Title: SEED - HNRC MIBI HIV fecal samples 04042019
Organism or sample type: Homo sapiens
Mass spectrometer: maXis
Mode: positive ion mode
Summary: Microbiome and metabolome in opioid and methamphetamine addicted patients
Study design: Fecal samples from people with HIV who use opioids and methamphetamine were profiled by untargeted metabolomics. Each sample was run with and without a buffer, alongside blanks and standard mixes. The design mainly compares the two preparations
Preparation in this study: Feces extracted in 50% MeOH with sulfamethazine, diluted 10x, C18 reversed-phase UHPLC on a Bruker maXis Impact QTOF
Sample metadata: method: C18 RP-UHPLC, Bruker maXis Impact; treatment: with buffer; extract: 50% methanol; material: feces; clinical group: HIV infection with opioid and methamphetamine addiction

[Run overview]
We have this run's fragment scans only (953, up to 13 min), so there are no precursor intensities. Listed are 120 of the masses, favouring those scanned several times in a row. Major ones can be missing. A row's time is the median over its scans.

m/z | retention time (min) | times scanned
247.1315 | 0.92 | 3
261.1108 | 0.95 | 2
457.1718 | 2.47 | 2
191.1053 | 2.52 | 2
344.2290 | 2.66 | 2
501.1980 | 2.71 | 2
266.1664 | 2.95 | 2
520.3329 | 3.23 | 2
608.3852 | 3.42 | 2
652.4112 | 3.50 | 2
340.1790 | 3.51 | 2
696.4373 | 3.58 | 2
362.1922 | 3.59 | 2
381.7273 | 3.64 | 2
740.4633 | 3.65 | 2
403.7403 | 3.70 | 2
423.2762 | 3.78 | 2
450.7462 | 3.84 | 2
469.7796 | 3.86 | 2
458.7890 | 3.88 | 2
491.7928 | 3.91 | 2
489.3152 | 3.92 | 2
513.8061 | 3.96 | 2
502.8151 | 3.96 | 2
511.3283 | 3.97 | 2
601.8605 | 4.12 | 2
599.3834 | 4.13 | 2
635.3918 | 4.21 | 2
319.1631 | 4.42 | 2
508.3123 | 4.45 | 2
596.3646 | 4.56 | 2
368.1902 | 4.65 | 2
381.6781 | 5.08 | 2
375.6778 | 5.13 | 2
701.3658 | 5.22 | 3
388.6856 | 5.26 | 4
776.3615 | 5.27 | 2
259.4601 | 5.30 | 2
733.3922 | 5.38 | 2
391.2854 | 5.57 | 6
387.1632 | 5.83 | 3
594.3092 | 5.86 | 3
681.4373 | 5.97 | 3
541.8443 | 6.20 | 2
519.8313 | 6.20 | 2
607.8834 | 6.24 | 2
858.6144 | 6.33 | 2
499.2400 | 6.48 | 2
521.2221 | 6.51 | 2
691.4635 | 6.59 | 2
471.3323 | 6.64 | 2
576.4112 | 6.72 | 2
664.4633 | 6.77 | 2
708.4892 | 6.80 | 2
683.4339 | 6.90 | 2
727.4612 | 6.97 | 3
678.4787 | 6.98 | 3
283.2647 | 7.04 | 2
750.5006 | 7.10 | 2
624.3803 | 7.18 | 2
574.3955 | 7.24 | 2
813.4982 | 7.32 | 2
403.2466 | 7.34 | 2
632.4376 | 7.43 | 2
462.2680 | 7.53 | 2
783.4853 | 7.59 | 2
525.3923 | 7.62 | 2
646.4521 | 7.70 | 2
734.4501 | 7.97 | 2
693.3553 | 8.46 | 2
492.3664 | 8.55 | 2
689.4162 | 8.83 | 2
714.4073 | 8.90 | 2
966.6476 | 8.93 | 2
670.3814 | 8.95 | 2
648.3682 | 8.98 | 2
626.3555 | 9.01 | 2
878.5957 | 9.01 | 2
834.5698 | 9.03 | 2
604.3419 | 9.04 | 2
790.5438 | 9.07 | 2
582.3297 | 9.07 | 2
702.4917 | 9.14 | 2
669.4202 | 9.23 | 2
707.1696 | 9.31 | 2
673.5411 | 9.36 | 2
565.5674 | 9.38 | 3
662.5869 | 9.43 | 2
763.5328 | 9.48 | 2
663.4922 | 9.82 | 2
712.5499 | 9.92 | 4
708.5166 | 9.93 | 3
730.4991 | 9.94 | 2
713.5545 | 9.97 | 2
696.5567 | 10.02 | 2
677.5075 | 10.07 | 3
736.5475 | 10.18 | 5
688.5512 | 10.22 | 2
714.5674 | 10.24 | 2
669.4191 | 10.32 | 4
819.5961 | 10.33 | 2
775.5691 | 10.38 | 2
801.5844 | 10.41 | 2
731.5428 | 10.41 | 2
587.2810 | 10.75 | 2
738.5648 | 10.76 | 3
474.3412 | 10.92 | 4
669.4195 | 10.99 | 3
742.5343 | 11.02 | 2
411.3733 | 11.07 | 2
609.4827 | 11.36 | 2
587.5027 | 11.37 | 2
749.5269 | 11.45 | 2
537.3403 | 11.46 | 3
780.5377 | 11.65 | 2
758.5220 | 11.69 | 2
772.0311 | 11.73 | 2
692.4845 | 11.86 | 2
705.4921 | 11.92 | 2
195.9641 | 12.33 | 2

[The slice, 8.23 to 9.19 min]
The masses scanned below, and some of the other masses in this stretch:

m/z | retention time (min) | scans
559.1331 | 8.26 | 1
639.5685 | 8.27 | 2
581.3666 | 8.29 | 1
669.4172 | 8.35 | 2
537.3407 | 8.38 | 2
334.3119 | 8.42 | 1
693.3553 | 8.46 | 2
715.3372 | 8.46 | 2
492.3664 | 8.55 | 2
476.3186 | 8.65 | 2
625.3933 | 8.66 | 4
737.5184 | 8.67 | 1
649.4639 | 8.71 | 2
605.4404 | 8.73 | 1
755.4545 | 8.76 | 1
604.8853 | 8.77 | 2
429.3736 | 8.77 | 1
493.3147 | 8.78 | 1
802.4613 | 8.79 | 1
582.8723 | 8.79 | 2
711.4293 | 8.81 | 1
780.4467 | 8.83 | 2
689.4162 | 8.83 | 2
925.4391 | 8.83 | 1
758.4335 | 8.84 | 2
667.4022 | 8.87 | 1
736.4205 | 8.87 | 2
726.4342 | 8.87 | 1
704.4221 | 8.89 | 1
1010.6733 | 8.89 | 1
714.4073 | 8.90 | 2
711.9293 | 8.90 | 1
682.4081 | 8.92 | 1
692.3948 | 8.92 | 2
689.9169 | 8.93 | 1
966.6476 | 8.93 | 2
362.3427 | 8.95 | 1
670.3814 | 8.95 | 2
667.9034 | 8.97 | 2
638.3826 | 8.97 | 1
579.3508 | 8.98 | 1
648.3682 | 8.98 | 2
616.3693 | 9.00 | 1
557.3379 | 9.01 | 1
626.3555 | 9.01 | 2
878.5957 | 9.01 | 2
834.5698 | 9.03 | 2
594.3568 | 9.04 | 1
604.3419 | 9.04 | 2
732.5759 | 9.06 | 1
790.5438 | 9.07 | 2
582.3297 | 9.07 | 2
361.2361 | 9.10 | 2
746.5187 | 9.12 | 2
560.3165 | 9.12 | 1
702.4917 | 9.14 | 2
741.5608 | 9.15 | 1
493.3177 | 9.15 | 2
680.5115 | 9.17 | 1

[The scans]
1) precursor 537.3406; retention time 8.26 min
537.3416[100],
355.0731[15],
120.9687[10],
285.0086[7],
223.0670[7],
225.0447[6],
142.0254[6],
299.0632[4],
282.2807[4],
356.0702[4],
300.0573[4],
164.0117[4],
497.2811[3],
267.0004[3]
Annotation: Ion formula probably C28H50NaO8+. Another ion of the same compound would help confirm this.

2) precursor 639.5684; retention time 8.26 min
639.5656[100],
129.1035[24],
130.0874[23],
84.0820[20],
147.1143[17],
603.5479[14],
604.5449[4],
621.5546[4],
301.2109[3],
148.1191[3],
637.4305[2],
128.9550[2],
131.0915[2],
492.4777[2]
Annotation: Neutral losses: 2 H2O to 603.5479. By mass alone: 147.1143 C6H15N2O2+, 130.0874 C6H12NO2+, 129.1035 C6H13N2O+, 84.0820 C5H10N+.

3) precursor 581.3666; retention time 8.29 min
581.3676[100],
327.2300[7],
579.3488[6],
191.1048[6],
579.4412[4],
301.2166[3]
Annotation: Ion formula probably C30H54NaO9+. Another ion of the same compound would help confirm this.

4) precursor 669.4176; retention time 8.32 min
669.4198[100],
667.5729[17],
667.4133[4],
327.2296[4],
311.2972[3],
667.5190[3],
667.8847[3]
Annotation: Ion formula probably C34H62NaO11+. Another ion of the same compound would help confirm this.

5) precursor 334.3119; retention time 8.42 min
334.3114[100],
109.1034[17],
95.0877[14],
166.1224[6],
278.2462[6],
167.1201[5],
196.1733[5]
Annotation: Composition C22H40NO+; not identified further. This scan alone may not settle the call.

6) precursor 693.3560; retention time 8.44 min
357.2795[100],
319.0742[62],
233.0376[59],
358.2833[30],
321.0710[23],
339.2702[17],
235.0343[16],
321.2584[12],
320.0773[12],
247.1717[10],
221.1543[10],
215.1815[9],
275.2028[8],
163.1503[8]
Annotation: Likely formula C41H53ClO7 ([M+H]+, ion C41H54ClO7+).
Peaks: 163.1503 C12H19+; 215.1815 C16H23+; 221.1543 C14H21O2+; 233.0376 C13H10ClO2+; 247.1717 C16H23O2+; 275.2028 C18H27O2+; 319.0742 C17H16ClO4+; 321.2584 C18H38ClO2+; 339.2702 C24H35O+
Candidates for C41H53ClO7 [M+H]+, with the chance of each: CC(CCC(=O)O)C1CCC2C3C(O)CC4CC(OC(=O)C(C)(C)Oc5ccc(C(=O)c6ccc(Cl)cc6)cc5)CCC4(C)C3CCC12C (in silico) 19%; none of these 81%

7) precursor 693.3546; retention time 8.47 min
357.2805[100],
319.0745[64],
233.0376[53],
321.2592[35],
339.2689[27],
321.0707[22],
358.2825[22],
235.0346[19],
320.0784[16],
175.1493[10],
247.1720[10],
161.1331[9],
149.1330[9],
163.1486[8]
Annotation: Likely formula C41H53ClO7 ([M+H]+, ion C41H54ClO7+).
Peaks: 149.1330 C11H17+; 161.1331 C12H17+; 163.1486 C12H19+; 175.1493 C13H19+; 233.0376 C13H10ClO2+; 247.1720 C16H23O2+; 319.0745 C17H16ClO4+; 357.2805 C24H37O2+
Candidates for C41H53ClO7 [M+H]+, with the chance of each: CC(CCC(=O)O)C1CCC2C3C(O)CC4CC(OC(=O)C(C)(C)Oc5ccc(C(=O)c6ccc(Cl)cc6)cc5)CCC4(C)C3CCC12C (in silico) 19%; none of these 81%

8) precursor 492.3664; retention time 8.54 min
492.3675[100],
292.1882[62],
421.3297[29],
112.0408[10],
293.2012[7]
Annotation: Composition C27H51NNaO5+; not identified further. Another ion of the same compound would help confirm this.

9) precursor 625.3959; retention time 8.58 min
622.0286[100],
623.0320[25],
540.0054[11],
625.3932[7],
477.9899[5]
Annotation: Ion formula probably C34H57O10+. The call may need more than this one scan. Some main peaks are unassigned, so the spectrum may be mixed.

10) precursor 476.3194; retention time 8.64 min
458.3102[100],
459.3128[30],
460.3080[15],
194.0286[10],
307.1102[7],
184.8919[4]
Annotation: Ion formula probably C28H46NO3S+.
Peaks: 194.0286 C9H8NO2S+; 458.3102 C28H44NO2S+ (loss of H2O)

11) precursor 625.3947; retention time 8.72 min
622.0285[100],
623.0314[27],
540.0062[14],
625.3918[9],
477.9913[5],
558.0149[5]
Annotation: Composition C32H58NaO10+; not identified further. Another ion of the same compound would help confirm this. Some main peaks are unassigned, so the spectrum may be mixed.

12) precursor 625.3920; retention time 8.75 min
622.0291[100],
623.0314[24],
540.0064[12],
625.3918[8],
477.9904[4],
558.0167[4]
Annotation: Ion formula probably C32H58NaO10+. Another ion of the same compound would help confirm this. Some main peaks are unassigned, so the spectrum may be mixed.

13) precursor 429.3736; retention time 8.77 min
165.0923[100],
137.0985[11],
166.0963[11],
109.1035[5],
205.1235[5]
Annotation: Likely formula C29H48O2 ([M+H]+, ion C29H49O2+). Likely class: Prenol lipids.
Peaks: 165.0923 C10H13O2+; 205.1235 C13H17O2+
Candidates for C29H48O2 [M+H]+, with the chance of each: Cc1c(C)c2c(c(C)c1O)CCC(C)(C=CCC(C)CCCC(C)CCCC(C)C)O2 19%; Cc1c(C)c2c(c(C)c1O)CCC(C)(CCCC(C)CCCC(C)CCC1CC1C)O2 5%; C=C(C)C(CCC(C)CCCC(C)C)CCC1(C)CCc2c(C)c(O)c(C)c(C)c2O1 4%; CCCCCCCCCCCCCC=CCC1(C)CCc2c(C)c(O)c(C)c(C)c2O1 3%; none of these 69%

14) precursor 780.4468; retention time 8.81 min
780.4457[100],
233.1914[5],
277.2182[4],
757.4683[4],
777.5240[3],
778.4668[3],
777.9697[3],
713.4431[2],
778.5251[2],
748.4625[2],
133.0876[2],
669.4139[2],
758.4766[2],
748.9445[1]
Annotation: By mass alone: 133.0876 C6H13O3+.

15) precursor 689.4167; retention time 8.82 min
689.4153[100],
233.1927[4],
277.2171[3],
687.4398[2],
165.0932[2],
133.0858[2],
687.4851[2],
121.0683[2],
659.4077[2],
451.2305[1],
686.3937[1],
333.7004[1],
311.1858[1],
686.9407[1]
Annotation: Neutral losses: CH2O to 659.4077. By mass alone: 165.0932 C10H13O2+.

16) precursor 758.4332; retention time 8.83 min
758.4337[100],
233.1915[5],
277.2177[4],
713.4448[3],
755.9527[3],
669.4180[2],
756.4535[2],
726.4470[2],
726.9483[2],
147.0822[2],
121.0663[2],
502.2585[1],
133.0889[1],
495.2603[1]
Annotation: By mass alone: 121.0663 C8H9O+.

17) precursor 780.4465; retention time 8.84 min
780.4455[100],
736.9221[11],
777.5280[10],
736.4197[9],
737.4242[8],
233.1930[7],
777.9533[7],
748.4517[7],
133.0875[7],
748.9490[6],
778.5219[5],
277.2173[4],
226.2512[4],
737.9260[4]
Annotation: By mass alone: 133.0875 C6H13O3+.

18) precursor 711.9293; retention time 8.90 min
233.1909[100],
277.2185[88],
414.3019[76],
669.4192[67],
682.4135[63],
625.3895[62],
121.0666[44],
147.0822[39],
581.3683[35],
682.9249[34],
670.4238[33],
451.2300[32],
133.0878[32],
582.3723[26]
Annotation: By mass alone: 133.0878 C6H13O3+, 121.0666 C8H9O+.

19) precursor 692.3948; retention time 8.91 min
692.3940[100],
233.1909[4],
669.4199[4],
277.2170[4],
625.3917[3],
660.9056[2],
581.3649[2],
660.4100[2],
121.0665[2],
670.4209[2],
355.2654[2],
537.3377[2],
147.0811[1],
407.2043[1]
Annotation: By mass alone: 121.0665 C8H9O+.

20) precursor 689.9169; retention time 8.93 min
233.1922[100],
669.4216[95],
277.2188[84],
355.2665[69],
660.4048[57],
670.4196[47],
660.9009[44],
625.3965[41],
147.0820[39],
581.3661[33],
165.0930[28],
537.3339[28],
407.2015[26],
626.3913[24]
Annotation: By mass alone: 165.0930 C10H13O2+.

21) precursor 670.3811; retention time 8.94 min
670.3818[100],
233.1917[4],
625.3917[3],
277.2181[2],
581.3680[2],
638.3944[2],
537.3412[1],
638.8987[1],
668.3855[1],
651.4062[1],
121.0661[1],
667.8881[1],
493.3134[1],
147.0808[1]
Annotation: By mass alone: 121.0661 C8H9O+.

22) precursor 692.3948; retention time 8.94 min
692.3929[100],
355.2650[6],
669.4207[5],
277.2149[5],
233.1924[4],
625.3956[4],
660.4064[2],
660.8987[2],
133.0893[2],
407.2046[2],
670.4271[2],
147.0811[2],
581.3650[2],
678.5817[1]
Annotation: No annotation.

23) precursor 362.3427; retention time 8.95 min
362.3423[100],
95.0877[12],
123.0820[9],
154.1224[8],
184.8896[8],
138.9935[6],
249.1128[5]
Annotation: Ion formula probably C24H44NO+.

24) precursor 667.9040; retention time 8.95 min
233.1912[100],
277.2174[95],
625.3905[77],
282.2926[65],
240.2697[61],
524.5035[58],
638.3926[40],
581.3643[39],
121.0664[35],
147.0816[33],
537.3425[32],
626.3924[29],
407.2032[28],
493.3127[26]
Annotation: By mass alone: 121.0664 C8H9O+.

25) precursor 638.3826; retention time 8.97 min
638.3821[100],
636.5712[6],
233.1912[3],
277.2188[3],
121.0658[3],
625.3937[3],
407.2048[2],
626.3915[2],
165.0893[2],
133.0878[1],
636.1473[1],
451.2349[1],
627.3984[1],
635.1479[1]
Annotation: By mass alone: 133.0878 C6H13O3+, 121.0658 C8H9O+.

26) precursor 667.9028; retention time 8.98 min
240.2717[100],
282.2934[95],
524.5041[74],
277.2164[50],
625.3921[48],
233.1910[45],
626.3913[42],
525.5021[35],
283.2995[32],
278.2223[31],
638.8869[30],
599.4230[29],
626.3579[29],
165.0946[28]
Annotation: No confident match or formula.

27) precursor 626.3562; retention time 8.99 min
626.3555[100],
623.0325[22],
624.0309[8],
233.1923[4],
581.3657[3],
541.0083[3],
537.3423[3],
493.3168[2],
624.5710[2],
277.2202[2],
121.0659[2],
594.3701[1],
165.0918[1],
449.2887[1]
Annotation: Ion formula probably C32H52NO11+. This scan alone may not settle the call.

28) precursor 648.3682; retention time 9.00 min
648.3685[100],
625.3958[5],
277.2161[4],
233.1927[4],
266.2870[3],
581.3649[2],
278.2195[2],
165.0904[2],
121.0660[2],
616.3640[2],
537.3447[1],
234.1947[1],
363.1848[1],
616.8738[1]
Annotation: By mass alone: 121.0660 C8H9O+.

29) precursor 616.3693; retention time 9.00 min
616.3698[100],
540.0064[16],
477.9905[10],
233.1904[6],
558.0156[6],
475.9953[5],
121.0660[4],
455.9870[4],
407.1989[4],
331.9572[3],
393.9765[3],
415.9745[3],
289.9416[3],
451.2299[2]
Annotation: By mass alone: 121.0660 C8H9O+.

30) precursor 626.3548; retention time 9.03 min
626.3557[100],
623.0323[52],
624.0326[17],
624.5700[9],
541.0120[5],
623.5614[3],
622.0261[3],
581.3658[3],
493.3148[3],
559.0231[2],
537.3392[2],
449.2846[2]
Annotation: Ion formula probably C32H52NO11+. This scan alone may not settle the call.

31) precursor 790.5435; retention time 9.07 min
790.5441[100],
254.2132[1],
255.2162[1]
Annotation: Ion formula probably C45H77NO8P+. This scan alone may not settle the call.
Peaks: 254.2132 C15H28NO2+; 790.5441 precursor

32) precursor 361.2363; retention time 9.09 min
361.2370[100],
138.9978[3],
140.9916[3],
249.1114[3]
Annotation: Ion formula probably C20H34NaO4+.

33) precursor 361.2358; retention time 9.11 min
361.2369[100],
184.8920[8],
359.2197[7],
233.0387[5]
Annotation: Ion formula probably C20H34NaO4+. This scan alone may not settle the call.

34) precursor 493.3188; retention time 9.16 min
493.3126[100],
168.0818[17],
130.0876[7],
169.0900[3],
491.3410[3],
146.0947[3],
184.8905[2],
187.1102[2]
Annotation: Formula candidates: C29H41N4O3+ 0.10. By mass alone: 130.0876 C6H12NO2+.

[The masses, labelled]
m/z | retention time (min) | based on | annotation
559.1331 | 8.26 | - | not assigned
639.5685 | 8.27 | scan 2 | not assigned
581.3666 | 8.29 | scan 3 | tentatively C30H54NaO9+
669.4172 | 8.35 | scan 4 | tentatively C34H62NaO11+
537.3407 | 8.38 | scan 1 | tentatively C28H50NaO8+
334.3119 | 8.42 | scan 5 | probably C22H40NO+
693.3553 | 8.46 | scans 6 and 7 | probably C41H53ClO7 [M+H]+
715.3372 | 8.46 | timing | probably [M+Na]+ of the molecule that gives 693.3553 (C41H53ClO7)
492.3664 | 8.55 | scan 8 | probably C27H51NNaO5+
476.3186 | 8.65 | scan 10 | tentatively C28H46NO3S+
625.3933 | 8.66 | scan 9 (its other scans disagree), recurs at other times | tentatively C34H57O10+ (the spectrum may be mixed) (perhaps background, or a peak's tail)
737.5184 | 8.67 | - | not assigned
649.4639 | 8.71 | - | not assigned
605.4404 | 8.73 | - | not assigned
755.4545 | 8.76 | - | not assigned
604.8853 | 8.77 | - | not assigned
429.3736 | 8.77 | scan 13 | probably C29H48O2 [M+H]+
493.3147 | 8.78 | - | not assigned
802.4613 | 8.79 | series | likely a PEG-type polymer or detergent, one of a series 44.026 Da apart in neutral mass
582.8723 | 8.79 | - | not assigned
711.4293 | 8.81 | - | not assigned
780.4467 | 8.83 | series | likely a PEG-type polymer or detergent, one of a series 44.026 Da apart in neutral mass
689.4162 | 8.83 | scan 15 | not assigned
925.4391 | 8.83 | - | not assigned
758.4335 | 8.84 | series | likely a PEG-type polymer or detergent, one of a series 44.026 Da apart in neutral mass
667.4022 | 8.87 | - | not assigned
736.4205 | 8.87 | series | likely a PEG-type polymer or detergent, one of a series 44.026 Da apart in neutral mass
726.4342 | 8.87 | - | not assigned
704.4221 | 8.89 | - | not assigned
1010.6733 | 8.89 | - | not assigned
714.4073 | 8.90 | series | likely a PEG-type polymer or detergent, one of a series 44.026 Da apart in neutral mass
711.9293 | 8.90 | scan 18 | not assigned
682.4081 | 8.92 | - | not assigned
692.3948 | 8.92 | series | likely a PEG-type polymer or detergent, one of a series 44.026 Da apart in neutral mass
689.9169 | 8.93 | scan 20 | not assigned
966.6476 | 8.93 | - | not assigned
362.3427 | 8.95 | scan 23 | tentatively C24H44NO+
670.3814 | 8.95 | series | likely a PEG-type polymer or detergent, one of a series 44.026 Da apart in neutral mass
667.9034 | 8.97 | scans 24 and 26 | not assigned
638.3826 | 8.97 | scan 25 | not assigned
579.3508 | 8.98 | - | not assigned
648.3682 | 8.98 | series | likely a PEG-type polymer or detergent, one of a series 44.026 Da apart in neutral mass
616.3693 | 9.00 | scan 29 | not assigned
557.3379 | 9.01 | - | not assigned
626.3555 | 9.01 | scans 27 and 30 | tentatively C32H52NO11+, in a PEG-type series, so probably a contaminant
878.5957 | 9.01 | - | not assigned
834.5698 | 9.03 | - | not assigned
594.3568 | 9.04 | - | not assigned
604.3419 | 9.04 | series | likely a PEG-type polymer or detergent, one of a series 44.026 Da apart in neutral mass
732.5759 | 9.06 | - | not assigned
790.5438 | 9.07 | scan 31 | tentatively C45H77NO8P+
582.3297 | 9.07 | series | likely a PEG-type polymer or detergent, one of a series 44.026 Da apart in neutral mass
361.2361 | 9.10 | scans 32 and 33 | tentatively C20H34NaO4+
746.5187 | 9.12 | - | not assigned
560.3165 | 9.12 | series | likely a PEG-type polymer or detergent, one of a series 44.026 Da apart in neutral mass
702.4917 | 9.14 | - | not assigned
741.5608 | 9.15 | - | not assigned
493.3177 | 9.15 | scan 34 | not assigned
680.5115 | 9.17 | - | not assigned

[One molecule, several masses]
- At 8.46 min, 2 masses probably come from one molecule, C41H53ClO7: 693.3553 [M+H]+ and 715.3372 [M+Na]+.